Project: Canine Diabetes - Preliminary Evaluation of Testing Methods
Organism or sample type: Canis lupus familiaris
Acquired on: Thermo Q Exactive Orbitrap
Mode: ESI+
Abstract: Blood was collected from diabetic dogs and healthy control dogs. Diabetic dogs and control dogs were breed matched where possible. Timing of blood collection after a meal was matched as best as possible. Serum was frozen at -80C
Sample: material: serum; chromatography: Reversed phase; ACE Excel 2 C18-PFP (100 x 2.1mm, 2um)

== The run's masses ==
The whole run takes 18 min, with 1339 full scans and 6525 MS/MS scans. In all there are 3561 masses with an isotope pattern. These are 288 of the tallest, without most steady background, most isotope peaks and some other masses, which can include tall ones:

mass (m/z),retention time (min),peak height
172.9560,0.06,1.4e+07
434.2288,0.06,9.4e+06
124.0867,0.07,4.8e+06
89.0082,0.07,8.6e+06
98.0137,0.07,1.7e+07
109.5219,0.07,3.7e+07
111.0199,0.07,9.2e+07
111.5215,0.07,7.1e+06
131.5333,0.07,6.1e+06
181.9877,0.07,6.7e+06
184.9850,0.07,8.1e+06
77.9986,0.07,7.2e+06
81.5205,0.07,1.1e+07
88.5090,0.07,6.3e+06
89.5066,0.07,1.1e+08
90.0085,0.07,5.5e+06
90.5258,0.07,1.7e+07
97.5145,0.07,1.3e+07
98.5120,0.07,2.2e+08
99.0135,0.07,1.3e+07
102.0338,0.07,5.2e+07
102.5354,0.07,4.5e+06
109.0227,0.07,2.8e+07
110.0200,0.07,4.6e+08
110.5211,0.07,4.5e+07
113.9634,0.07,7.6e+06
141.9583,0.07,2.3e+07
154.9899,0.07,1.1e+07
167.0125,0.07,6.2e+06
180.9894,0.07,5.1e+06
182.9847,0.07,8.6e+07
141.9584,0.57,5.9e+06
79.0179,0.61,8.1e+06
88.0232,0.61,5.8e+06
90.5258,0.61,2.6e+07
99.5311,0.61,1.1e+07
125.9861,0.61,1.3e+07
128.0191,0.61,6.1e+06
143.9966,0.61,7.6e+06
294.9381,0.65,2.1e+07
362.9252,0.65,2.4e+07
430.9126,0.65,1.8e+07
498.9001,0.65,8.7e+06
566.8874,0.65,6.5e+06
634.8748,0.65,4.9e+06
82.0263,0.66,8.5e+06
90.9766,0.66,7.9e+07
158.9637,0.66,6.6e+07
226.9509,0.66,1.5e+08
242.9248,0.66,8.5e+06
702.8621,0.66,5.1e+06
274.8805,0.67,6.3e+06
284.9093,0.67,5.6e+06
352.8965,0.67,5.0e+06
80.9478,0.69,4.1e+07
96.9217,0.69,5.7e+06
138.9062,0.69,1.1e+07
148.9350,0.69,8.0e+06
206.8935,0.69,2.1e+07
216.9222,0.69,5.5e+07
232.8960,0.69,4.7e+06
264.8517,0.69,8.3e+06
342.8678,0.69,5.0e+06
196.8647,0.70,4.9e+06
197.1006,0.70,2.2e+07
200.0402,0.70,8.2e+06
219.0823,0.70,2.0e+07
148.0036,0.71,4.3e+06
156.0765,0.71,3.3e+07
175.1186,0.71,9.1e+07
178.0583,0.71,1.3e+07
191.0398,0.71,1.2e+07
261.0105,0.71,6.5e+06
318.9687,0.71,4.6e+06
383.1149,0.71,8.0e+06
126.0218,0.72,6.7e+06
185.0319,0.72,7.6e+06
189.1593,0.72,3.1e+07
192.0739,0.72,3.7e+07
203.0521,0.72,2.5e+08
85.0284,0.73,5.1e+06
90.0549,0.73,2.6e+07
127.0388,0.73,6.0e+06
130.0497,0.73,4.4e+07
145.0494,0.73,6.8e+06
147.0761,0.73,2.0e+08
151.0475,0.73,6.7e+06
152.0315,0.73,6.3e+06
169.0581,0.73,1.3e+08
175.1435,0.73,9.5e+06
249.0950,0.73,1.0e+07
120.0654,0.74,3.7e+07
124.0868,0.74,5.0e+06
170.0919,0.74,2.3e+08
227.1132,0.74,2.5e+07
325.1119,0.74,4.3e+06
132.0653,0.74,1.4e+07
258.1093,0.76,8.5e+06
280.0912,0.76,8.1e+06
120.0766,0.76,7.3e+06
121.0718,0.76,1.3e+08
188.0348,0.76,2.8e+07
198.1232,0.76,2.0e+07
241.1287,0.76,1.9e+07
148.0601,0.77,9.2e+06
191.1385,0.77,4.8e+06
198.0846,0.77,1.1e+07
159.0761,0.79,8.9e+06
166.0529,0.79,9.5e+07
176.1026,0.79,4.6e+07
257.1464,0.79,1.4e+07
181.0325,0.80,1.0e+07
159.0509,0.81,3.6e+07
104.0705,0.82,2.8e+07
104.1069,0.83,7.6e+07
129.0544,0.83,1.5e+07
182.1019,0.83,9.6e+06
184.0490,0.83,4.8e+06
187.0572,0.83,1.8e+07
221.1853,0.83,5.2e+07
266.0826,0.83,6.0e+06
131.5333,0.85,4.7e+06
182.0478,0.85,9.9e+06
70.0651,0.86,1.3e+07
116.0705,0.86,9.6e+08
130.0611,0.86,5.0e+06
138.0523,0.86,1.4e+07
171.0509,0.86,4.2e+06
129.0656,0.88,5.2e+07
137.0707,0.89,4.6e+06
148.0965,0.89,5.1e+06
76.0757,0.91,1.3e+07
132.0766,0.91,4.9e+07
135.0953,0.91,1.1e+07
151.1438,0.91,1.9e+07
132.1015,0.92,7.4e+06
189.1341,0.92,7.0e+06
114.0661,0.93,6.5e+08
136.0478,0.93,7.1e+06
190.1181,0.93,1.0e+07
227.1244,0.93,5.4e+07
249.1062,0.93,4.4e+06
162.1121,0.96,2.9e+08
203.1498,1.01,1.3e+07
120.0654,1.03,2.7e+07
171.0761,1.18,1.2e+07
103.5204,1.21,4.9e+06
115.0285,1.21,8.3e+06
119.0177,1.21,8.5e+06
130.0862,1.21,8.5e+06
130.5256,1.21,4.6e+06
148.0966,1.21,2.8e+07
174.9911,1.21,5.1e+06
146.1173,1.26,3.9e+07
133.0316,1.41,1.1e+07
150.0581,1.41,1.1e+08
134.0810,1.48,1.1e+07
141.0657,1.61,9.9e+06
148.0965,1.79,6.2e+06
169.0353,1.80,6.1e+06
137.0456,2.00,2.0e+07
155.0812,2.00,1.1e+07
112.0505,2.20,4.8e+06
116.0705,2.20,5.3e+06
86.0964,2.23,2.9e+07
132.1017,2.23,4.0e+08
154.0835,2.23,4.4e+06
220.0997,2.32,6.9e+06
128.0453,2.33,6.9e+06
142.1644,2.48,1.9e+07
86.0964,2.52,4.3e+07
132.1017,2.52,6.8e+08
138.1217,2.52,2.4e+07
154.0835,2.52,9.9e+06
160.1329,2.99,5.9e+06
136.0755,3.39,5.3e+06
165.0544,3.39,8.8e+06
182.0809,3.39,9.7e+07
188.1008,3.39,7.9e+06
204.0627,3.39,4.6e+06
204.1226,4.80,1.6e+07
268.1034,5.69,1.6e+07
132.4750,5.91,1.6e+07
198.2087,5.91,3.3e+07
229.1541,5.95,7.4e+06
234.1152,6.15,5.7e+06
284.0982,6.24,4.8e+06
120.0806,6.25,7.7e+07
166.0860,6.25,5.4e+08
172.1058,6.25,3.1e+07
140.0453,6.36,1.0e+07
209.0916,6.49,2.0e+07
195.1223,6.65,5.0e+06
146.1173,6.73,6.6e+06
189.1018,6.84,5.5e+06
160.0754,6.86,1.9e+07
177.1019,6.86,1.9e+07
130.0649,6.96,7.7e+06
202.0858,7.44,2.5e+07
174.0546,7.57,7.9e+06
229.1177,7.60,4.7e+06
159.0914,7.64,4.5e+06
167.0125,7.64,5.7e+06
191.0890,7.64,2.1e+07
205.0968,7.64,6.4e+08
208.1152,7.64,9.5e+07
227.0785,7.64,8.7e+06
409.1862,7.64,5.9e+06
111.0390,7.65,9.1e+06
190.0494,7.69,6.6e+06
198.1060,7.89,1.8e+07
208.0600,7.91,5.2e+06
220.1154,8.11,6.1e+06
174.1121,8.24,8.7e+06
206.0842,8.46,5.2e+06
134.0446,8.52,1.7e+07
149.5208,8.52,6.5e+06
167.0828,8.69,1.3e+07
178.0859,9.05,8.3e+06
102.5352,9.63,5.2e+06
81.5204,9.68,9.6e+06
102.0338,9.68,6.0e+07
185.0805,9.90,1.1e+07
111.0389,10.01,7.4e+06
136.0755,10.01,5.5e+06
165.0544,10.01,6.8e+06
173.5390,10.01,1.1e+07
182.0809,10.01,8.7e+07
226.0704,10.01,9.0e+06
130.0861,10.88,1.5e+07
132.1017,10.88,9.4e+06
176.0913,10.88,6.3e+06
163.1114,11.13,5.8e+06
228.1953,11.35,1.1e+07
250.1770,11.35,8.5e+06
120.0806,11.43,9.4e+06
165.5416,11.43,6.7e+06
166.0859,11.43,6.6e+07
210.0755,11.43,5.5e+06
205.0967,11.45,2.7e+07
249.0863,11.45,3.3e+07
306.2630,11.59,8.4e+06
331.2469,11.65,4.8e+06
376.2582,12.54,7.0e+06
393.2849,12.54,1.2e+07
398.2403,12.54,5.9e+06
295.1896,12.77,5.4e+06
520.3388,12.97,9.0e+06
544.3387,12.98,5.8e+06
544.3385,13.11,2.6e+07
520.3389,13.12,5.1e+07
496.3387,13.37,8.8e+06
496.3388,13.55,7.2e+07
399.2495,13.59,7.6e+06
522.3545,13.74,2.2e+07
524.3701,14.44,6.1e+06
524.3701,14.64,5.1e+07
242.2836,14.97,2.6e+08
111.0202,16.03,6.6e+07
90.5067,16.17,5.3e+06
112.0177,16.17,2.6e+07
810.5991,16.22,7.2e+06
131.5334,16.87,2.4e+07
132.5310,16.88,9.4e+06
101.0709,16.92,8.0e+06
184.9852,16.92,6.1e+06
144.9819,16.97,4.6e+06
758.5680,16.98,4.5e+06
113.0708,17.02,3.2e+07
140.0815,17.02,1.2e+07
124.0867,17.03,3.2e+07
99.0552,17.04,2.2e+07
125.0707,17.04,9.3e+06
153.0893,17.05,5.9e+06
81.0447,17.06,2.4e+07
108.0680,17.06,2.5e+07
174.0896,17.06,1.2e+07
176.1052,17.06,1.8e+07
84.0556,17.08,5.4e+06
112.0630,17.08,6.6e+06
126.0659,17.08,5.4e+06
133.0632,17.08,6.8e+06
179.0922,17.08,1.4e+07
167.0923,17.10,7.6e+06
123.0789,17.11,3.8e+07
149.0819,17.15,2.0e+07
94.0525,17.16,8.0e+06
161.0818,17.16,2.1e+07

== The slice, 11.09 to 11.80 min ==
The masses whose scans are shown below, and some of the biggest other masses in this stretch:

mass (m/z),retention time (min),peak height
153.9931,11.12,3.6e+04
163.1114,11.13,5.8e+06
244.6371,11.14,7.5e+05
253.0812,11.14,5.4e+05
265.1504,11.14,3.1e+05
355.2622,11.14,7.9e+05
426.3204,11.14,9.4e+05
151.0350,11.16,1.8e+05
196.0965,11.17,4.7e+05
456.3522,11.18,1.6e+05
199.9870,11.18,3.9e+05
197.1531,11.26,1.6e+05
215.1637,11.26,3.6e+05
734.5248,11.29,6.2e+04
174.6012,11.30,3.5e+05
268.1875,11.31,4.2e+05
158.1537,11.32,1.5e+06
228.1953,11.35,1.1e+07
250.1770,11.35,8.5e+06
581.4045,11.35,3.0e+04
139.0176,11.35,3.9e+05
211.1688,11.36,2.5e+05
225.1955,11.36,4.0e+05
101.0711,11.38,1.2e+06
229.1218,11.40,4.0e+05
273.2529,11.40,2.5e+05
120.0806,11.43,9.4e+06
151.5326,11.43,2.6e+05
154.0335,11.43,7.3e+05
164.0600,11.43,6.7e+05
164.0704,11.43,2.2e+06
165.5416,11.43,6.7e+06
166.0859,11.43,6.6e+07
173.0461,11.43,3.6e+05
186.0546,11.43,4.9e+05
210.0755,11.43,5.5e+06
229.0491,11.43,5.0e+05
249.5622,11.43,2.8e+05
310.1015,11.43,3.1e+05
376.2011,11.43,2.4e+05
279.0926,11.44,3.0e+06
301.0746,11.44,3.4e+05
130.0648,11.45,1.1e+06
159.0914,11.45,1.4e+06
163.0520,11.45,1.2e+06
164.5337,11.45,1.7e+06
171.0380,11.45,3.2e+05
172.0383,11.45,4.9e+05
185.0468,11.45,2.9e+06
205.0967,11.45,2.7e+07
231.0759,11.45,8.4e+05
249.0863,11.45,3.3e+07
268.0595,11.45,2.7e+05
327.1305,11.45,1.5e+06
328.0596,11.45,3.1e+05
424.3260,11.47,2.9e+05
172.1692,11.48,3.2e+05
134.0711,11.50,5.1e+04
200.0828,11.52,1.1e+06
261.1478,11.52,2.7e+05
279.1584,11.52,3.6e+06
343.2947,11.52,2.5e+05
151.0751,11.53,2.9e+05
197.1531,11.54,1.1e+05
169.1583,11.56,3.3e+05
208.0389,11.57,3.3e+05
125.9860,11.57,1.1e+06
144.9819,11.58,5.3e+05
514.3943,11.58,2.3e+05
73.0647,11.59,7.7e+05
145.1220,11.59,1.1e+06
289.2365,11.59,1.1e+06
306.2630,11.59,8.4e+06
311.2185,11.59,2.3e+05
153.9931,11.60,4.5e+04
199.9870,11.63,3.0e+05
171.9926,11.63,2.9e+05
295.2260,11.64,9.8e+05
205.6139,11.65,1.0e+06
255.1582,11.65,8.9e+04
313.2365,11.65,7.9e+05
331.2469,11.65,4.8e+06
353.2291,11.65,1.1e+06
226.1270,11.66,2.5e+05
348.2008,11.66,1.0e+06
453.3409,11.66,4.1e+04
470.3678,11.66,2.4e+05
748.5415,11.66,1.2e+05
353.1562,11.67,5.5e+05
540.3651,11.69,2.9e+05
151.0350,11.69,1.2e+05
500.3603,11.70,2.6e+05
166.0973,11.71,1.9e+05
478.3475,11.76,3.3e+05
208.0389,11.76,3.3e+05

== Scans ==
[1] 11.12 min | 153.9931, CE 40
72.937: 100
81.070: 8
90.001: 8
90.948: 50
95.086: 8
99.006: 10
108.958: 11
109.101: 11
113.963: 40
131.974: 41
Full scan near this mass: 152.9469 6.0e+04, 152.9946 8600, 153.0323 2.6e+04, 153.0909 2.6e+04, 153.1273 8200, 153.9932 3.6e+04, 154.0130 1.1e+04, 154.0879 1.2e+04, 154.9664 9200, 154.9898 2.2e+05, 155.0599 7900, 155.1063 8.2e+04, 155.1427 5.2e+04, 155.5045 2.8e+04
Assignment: Likely inorganic or metal-containing ion. Confidence 0.80.

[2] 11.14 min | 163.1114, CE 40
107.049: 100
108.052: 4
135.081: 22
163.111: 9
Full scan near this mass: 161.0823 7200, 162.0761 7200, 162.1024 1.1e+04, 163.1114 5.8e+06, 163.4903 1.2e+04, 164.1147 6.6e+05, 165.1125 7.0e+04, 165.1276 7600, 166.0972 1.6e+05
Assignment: The ion is C11H15O+. Confidence 1.00.
Peaks:
- 107.049 C7H7O+ loss of C4H8
- 135.081 C9H11O+ loss of C2H4
- 163.111 C11H15O+ precursor

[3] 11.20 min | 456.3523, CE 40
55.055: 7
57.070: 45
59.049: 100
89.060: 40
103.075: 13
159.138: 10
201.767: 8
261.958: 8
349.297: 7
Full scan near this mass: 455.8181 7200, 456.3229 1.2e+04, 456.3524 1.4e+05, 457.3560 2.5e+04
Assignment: Ion C22H50NO8+, likely [M+NH4]+ of C22H46O8; structure open. Confidence 0.92. Likely class: Organooxygen compounds.
Peaks:
- 55.055 C4H7+
- 57.070 C4H9+
- 59.049 C3H7O+
- 89.060 C4H9O2+
- 103.075 C5H11O2+
- 159.138 C9H19O2+

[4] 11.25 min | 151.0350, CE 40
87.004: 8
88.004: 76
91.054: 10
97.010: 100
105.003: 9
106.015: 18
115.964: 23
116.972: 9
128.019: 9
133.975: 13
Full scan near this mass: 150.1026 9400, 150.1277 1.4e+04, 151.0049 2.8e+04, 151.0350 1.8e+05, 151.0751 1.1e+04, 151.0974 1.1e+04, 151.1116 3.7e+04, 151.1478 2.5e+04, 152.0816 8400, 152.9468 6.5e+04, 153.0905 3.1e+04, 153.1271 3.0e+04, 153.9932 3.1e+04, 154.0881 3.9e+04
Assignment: Neutral losses: CH3NO to 106.015.

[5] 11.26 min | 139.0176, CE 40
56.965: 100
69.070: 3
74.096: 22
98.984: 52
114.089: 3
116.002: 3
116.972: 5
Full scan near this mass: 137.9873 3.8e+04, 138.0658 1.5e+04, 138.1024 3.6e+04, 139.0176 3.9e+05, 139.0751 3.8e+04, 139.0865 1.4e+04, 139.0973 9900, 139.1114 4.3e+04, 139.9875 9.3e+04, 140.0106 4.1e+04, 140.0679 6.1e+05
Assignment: Likely inorganic or metal-containing ion. Confidence 0.80.

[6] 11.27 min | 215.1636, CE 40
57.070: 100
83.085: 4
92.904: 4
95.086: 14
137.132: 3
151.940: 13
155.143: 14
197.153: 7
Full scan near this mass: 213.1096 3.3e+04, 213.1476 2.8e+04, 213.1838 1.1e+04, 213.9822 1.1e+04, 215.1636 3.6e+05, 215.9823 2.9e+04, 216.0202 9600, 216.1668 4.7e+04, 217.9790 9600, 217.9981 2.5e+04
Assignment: The ion is C12H23O3+. Confidence 0.97.
Peaks:
- 57.070 C4H9+
- 83.085 C6H11+
- 95.086 C7H11+
- 155.143 C10H19O+ loss of C2H4O2
- 197.153 C12H21O2+ loss of H2O

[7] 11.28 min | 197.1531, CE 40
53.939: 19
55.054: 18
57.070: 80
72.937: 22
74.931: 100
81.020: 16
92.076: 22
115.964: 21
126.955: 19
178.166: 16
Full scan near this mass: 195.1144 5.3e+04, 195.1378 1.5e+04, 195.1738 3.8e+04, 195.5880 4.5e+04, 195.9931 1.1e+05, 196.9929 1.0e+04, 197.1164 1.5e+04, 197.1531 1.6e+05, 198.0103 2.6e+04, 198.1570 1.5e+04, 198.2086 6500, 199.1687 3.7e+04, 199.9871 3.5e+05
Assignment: Tentative composition C12H21O2+. Some main peaks are unassigned, so the spectrum may be mixed.

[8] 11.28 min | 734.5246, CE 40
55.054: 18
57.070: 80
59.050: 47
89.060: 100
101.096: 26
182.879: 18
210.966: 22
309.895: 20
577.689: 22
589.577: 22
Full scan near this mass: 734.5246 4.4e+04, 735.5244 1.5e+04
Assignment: Tentative composition C35H76NO14+. This spectrum alone may not be enough to confirm it. Confidence 0.74.
Peaks:
- 55.054 C4H7+
- 57.070 C4H9+
- 59.050 C3H7O+
- 89.060 C4H9O2+
- 101.096 C6H13O+

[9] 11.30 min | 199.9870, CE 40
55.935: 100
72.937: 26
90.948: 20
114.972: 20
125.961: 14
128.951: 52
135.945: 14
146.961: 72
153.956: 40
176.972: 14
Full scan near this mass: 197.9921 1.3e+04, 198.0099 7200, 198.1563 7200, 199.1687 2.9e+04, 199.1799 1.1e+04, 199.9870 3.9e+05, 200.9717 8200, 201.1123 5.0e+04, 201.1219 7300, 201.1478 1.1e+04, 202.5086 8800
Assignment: Likely inorganic or metal-containing ion. Confidence 0.80.

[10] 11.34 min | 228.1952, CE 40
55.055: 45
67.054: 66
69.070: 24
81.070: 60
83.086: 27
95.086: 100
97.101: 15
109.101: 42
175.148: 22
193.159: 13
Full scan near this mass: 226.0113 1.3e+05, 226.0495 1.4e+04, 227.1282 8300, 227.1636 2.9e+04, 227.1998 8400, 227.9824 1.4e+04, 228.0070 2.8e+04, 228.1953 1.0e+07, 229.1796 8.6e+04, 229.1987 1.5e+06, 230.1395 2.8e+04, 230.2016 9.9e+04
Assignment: The ion is C13H26NO2+. Confidence 1.00.
Peaks:
- 55.055 C4H7+
- 67.054 C5H7+
- 69.070 C5H9+
- 81.070 C6H9+
- 83.086 C6H11+
- 95.086 C7H11+
- 97.101 C7H13+
- 109.101 C8H13+
- 175.148 C13H19+ loss of 2 H2O + NH3
- 193.159 C13H21O+ loss of H2O + NH3

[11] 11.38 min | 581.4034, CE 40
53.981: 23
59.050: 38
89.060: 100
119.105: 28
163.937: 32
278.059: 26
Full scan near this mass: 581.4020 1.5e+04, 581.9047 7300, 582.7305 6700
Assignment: Tentative composition C33H57O8+. Confidence 0.86.
Peaks:
- 59.050 C3H7O+

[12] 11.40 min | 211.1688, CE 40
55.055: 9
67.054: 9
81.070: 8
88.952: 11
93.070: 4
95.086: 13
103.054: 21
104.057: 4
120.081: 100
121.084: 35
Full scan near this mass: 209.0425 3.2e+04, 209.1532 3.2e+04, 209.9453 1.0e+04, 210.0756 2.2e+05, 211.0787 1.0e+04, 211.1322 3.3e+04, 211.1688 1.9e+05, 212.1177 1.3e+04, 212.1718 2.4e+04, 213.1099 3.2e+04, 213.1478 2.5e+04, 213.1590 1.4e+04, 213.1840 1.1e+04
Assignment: Not annotated.

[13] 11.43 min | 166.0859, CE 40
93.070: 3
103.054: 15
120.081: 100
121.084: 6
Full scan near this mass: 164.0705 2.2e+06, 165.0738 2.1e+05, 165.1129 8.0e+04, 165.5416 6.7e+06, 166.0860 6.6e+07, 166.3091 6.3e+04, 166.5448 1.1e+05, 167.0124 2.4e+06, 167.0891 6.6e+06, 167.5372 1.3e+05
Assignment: Level 2: Phenylalanine | C9H11NO2 | [M+H]+ | NC(Cc1ccccc1)C(=O)O. Compound class: Organic acids and derivatives / Carboxylic acids and derivatives.
Peaks:
- 93.070 C7H9+ loss of C2H3NO2
- 103.054 C8H7+ loss of CH5NO2
- 120.081 C8H10N+ loss of CH2O2

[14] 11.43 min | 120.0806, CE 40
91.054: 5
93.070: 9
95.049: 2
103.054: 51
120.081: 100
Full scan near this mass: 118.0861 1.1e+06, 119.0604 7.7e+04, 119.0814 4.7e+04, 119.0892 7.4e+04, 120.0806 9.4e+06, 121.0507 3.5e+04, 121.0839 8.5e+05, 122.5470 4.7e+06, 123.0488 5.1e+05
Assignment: Elutes with scan 13, whose fragments include this mass, so it may be a piece broken off in the ion source. Going by this scan only: The ion is C8H10N+. Possibly formed in the source. Confidence 1.00.
Peaks:
- 91.054 C7H7+ loss of CH3N
- 93.070 C7H9+ loss of HCN
- 103.054 C8H7+ loss of NH3
- 120.081 C8H10N+ precursor

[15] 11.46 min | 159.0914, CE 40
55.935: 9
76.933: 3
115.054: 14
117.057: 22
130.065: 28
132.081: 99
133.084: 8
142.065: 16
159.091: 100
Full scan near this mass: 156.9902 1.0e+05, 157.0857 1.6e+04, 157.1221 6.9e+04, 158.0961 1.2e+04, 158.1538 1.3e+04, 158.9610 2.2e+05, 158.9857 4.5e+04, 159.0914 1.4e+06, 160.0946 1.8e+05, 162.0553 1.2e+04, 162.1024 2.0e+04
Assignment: The ion is C10H11N2+. Confidence 1.00.
Peaks:
- 115.054 C9H7+ loss of CH4N2
- 117.057 C8H7N+•
- 130.065 C9H8N+ loss of CH3N
- 132.081 C9H10N+ loss of HCN
- 142.065 C10H8N+ loss of NH3
- 159.091 C10H11N2+ precursor

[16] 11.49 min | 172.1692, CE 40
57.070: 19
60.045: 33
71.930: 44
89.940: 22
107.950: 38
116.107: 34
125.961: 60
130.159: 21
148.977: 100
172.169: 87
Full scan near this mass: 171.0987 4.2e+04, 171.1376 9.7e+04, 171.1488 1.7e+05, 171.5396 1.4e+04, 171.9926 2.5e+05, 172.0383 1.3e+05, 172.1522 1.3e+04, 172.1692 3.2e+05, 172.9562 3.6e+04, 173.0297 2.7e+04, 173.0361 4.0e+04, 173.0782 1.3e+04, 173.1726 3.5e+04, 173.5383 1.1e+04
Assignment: Tentative composition C10H22NO+. Some main peaks are unassigned, so the spectrum may be mixed. The spectrum may be mixed.

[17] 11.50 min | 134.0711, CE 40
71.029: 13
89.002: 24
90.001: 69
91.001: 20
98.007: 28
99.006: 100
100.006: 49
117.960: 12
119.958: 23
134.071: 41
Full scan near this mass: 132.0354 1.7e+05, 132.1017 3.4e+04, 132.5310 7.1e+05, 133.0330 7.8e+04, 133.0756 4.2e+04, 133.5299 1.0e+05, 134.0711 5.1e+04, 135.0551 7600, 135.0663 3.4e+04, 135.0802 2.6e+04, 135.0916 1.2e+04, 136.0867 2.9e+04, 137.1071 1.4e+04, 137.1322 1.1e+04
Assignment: Tentative composition C7H8N3+. This spectrum alone may not be enough to confirm it. Some main peaks are unassigned, so the spectrum may be mixed. The spectrum may be mixed.

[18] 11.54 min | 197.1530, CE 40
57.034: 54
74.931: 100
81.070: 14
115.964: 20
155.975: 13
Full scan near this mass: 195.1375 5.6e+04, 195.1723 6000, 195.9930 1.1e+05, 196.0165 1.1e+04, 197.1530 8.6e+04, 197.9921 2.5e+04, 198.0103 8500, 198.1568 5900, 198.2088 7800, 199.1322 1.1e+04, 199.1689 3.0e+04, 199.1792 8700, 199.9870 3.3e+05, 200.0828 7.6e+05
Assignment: Tentative composition C12H21O2+. This spectrum alone may not be enough to confirm it. Some main peaks are unassigned, so the spectrum may be mixed.

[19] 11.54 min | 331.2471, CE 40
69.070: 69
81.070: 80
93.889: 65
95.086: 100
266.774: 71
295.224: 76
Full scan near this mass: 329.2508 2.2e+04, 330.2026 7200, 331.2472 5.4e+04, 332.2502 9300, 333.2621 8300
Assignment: Ion C18H35O5+, likely [M+H]+ of C18H34O5; structure open. A better scan would help confirm this. Confidence 0.89.
Peaks:
- 69.070 C5H9+
- 81.070 C6H9+
- 95.086 C7H11+

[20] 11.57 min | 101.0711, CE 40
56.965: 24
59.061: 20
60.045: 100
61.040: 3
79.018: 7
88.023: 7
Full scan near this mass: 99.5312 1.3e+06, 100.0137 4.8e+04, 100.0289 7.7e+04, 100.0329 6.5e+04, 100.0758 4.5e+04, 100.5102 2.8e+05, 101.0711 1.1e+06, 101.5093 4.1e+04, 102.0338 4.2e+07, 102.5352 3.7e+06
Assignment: Tentative composition C4H9N2O+. Confidence 0.88.
Peaks:
- 59.061 C2H7N2+ loss of C2H2O
- 60.045 C2H6NO+ loss of C2H3N

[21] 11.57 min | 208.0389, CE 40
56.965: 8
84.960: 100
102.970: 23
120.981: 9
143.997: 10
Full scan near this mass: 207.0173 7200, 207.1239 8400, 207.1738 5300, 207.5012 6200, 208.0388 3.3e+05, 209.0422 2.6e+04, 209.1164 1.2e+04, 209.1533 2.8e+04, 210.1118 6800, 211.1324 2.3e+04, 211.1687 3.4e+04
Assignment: Likely inorganic or metal-containing ion. Confidence 0.80.

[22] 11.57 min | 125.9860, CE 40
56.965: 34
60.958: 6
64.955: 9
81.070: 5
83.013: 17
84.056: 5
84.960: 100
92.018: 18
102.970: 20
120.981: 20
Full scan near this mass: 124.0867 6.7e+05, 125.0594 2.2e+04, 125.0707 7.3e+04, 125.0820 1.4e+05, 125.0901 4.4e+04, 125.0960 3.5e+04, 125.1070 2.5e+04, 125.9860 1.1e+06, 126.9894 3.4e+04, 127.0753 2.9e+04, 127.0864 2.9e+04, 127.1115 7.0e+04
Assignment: Likely inorganic or metal-containing ion. Confidence 0.80.

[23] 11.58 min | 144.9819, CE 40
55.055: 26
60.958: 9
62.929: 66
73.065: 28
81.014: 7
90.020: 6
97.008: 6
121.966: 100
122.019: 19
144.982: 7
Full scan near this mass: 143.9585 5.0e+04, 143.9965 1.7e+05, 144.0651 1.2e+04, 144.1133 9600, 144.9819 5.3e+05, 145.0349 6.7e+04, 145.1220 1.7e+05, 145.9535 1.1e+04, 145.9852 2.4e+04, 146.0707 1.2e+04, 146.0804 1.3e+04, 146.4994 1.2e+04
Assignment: Likely inorganic or metal-containing ion. Confidence 0.80.

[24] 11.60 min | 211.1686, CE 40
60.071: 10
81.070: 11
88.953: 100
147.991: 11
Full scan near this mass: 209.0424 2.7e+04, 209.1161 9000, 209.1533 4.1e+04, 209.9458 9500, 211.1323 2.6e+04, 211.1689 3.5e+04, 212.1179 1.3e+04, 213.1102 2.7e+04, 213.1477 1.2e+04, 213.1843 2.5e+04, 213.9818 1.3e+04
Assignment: Tentative composition C13H23O2+. This ion alone may not settle the call. Some main peaks are unassigned, so the spectrum may be mixed.

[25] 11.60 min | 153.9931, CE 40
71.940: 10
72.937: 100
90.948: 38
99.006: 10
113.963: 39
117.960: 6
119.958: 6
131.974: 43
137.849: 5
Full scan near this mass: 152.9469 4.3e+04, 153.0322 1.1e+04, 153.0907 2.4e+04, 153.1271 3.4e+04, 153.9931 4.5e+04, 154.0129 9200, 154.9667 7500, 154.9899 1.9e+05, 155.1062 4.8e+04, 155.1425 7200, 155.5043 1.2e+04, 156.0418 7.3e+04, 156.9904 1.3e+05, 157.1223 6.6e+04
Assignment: Likely inorganic or metal-containing ion. Confidence 0.80.

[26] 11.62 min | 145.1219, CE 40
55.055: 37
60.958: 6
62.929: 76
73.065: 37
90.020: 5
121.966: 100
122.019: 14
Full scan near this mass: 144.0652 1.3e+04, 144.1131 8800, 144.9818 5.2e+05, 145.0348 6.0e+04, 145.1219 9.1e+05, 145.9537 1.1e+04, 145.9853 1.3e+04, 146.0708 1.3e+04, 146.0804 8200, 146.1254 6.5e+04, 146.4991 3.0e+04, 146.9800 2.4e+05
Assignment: The ion is C8H17O2+. Some main peaks are unassigned, so the spectrum may be mixed.

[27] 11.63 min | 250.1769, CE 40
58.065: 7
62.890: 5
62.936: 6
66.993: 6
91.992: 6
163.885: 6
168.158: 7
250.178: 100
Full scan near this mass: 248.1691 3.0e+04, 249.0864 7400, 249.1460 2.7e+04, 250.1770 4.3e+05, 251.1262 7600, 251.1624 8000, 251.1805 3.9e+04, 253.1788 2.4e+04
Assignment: The ion is C13H25NNaO2+. This ion alone may not settle the call.

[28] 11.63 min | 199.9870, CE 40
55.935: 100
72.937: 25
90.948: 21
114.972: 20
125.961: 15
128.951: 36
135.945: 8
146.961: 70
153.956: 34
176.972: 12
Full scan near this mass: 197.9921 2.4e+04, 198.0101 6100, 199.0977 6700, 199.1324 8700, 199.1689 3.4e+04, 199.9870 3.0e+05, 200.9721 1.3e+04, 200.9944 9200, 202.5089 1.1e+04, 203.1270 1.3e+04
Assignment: Likely inorganic or metal-containing ion. Confidence 0.80.

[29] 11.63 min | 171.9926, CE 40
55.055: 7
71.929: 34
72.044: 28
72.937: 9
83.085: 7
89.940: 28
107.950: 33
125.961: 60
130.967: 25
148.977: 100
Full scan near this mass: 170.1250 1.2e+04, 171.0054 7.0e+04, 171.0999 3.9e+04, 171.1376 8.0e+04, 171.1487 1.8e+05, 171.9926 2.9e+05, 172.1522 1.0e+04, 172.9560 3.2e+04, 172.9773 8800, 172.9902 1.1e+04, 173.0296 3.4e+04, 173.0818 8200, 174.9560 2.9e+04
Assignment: Likely inorganic or metal-containing ion. Confidence 0.80.

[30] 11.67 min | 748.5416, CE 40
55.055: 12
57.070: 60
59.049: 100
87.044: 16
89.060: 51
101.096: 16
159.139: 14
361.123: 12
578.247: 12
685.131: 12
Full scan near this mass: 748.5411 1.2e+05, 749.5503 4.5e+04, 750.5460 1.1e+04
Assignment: Formula candidates: C47H75NO4P+, score 0.25.

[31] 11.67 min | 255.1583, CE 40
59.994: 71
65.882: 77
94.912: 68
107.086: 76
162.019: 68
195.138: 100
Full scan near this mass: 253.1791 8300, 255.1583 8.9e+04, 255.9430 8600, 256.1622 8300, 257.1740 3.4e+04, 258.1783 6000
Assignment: Tentative composition C14H23O4+. A better scan would help confirm this. Some main peaks are unassigned, so the spectrum may be mixed.

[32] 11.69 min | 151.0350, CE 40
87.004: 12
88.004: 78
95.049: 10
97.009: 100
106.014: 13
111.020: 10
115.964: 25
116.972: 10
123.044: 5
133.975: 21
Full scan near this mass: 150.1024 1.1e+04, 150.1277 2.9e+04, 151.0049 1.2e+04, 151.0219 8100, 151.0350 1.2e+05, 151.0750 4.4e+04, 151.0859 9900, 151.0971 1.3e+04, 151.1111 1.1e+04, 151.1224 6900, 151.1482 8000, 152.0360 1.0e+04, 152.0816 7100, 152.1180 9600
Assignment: Neutral losses: CH3NO to 106.014.

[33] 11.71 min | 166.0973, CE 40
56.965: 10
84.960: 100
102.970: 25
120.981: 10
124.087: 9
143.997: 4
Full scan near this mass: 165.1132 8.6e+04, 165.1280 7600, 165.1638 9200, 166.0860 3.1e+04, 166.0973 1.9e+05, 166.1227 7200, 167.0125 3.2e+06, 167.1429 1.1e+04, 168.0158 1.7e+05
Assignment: Tentative composition C8H12N3O+. This spectrum alone may not be enough to confirm it. Some main peaks are unassigned, so the spectrum may be mixed.

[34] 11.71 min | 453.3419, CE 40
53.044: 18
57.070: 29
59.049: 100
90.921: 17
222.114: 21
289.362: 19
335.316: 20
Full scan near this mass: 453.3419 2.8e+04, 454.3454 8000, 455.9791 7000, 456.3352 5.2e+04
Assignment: Formula candidates: C23H49O8+, score 0.34.

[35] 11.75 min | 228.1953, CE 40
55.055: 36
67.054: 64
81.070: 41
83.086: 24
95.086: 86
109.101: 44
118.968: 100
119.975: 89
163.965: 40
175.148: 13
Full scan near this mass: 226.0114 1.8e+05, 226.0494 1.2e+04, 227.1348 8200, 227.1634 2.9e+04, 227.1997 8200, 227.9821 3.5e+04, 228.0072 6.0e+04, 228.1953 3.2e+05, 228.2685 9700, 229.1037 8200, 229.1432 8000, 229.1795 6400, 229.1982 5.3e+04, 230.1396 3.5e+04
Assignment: The ion is C13H26NO2+. Confidence 0.99.
Peaks:
- 55.055 C4H7+
- 67.054 C5H7+
- 81.070 C6H9+
- 83.086 C6H11+
- 95.086 C7H11+
- 109.101 C8H13+
- 175.148 C13H19+ loss of 2 H2O + NH3

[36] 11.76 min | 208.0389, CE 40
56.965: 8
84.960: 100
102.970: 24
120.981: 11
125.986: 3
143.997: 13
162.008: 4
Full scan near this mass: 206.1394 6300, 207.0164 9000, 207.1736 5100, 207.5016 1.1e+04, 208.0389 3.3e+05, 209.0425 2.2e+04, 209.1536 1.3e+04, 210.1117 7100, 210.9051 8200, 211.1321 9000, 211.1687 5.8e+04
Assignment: Likely inorganic or metal-containing ion. Confidence 0.80.

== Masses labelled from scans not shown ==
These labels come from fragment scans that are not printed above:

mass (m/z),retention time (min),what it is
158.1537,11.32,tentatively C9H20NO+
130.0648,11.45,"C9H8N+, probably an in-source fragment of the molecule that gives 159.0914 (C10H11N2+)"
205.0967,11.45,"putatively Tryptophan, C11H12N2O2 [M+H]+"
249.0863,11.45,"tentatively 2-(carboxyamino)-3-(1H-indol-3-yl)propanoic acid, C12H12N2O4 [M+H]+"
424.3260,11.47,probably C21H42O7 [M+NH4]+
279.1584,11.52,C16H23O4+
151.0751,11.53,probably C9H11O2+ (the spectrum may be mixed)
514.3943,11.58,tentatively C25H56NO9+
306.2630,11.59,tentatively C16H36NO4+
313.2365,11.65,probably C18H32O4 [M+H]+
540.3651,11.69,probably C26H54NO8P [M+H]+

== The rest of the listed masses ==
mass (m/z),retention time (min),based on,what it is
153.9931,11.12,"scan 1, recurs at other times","probably an inorganic or metal-containing ion (perhaps background, or a peak's tail)"
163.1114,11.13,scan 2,C11H15O+
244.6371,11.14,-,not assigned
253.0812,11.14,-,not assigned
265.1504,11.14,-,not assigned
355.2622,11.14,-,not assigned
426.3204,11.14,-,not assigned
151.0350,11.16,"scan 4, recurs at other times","not assigned (perhaps background, or a peak's tail)"
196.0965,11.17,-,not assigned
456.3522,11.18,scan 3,probably C22H46O8 [M+NH4]+
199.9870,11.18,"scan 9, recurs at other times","probably an inorganic or metal-containing ion (perhaps background, or a peak's tail)"
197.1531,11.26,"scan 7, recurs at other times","tentatively C12H21O2+ (the spectrum may be mixed) (perhaps background, or a peak's tail)"
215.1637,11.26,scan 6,C12H23O3+
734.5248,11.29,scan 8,tentatively C35H76NO14+
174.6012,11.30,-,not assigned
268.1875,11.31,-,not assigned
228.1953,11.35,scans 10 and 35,C13H26NO2+
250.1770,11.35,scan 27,probably C13H25NNaO2+
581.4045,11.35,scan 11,tentatively C33H57O8+
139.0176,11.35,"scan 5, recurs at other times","probably an inorganic or metal-containing ion (perhaps background, or a peak's tail)"
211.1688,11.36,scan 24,tentatively C13H23O2+ (the spectrum may be mixed)
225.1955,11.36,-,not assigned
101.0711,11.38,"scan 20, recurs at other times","tentatively C4H9N2O+ (perhaps background, or a peak's tail)"
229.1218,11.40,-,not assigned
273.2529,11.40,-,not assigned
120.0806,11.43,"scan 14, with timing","C8H10N+, probably an in-source fragment of the molecule that gives 166.0859 (putatively Phenylalanine)"
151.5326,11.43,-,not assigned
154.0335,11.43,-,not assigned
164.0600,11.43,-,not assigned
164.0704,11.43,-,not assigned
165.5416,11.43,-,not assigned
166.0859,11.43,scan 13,"putatively Phenylalanine, C9H11NO2 [M+H]+"
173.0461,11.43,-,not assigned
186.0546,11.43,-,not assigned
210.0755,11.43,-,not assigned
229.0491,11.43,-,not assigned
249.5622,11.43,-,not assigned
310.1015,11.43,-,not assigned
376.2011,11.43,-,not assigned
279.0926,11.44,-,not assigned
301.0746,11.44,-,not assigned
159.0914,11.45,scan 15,C10H11N2+
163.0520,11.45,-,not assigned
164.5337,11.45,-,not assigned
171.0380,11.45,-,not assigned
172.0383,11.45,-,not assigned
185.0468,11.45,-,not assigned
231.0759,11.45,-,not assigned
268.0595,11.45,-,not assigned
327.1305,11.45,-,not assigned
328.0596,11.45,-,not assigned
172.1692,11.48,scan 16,tentatively C10H22NO+ (the spectrum may be mixed)
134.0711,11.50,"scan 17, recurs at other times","tentatively C7H8N3+ (the spectrum may be mixed) (perhaps background, or a peak's tail)"
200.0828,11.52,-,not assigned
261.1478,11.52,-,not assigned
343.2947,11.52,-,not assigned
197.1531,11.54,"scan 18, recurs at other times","tentatively C12H21O2+ (the spectrum may be mixed) (perhaps background, or a peak's tail)"
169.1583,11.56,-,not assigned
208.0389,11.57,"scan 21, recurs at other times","probably an inorganic or metal-containing ion (perhaps background, or a peak's tail)"
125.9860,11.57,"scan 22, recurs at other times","probably an inorganic or metal-containing ion (perhaps background, or a peak's tail)"
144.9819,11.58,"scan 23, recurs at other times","probably an inorganic or metal-containing ion (perhaps background, or a peak's tail)"
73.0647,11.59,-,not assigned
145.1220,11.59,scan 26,probably C8H17O2+ (the spectrum may be mixed)
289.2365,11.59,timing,probably [M+H]+ of the molecule that gives 306.2630 (tentatively C16H32O4)
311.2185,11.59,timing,probably [M+Na]+ of the molecule that gives 306.2630 (tentatively C16H32O4)
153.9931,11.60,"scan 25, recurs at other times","probably an inorganic or metal-containing ion (perhaps background, or a peak's tail)"
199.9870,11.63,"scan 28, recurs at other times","probably an inorganic or metal-containing ion (perhaps background, or a peak's tail)"
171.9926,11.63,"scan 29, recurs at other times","probably an inorganic or metal-containing ion (perhaps background, or a peak's tail)"
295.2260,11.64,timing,probably [M+H-2H2O]+ of the molecule that gives 331.2469 (C18H34O5)
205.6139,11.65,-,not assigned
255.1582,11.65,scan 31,tentatively C14H23O4+ (the spectrum may be mixed)
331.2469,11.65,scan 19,probably C18H34O5 [M+H]+
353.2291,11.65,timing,probably [M+Na]+ of the molecule that gives 331.2469 (C18H34O5)
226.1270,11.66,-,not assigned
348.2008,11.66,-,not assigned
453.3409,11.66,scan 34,not assigned
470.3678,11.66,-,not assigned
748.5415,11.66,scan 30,not assigned
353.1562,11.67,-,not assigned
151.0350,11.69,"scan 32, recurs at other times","not assigned (perhaps background, or a peak's tail)"
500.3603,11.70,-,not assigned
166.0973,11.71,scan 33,tentatively C8H12N3O+ (the spectrum may be mixed)
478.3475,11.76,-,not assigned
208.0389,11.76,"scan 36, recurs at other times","probably an inorganic or metal-containing ion (perhaps background, or a peak's tail)"

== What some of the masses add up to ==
- At 11.43 min, 2 masses probably come from one molecule, putatively Phenylalanine (C9H11NO2): 166.0859 [M+H]+ and 120.0806 fragment.
- At 11.59 min, 3 masses probably come from one molecule, C16H32O4: 306.2630 [M+NH4]+, 289.2365 [M+H]+ and 311.2185 [M+Na]+.
- At 11.65 min, 3 masses probably come from one molecule, C18H34O5: 331.2469 [M+H]+, 353.2291 [M+Na]+ and 295.2260 [M+H-2H2O]+.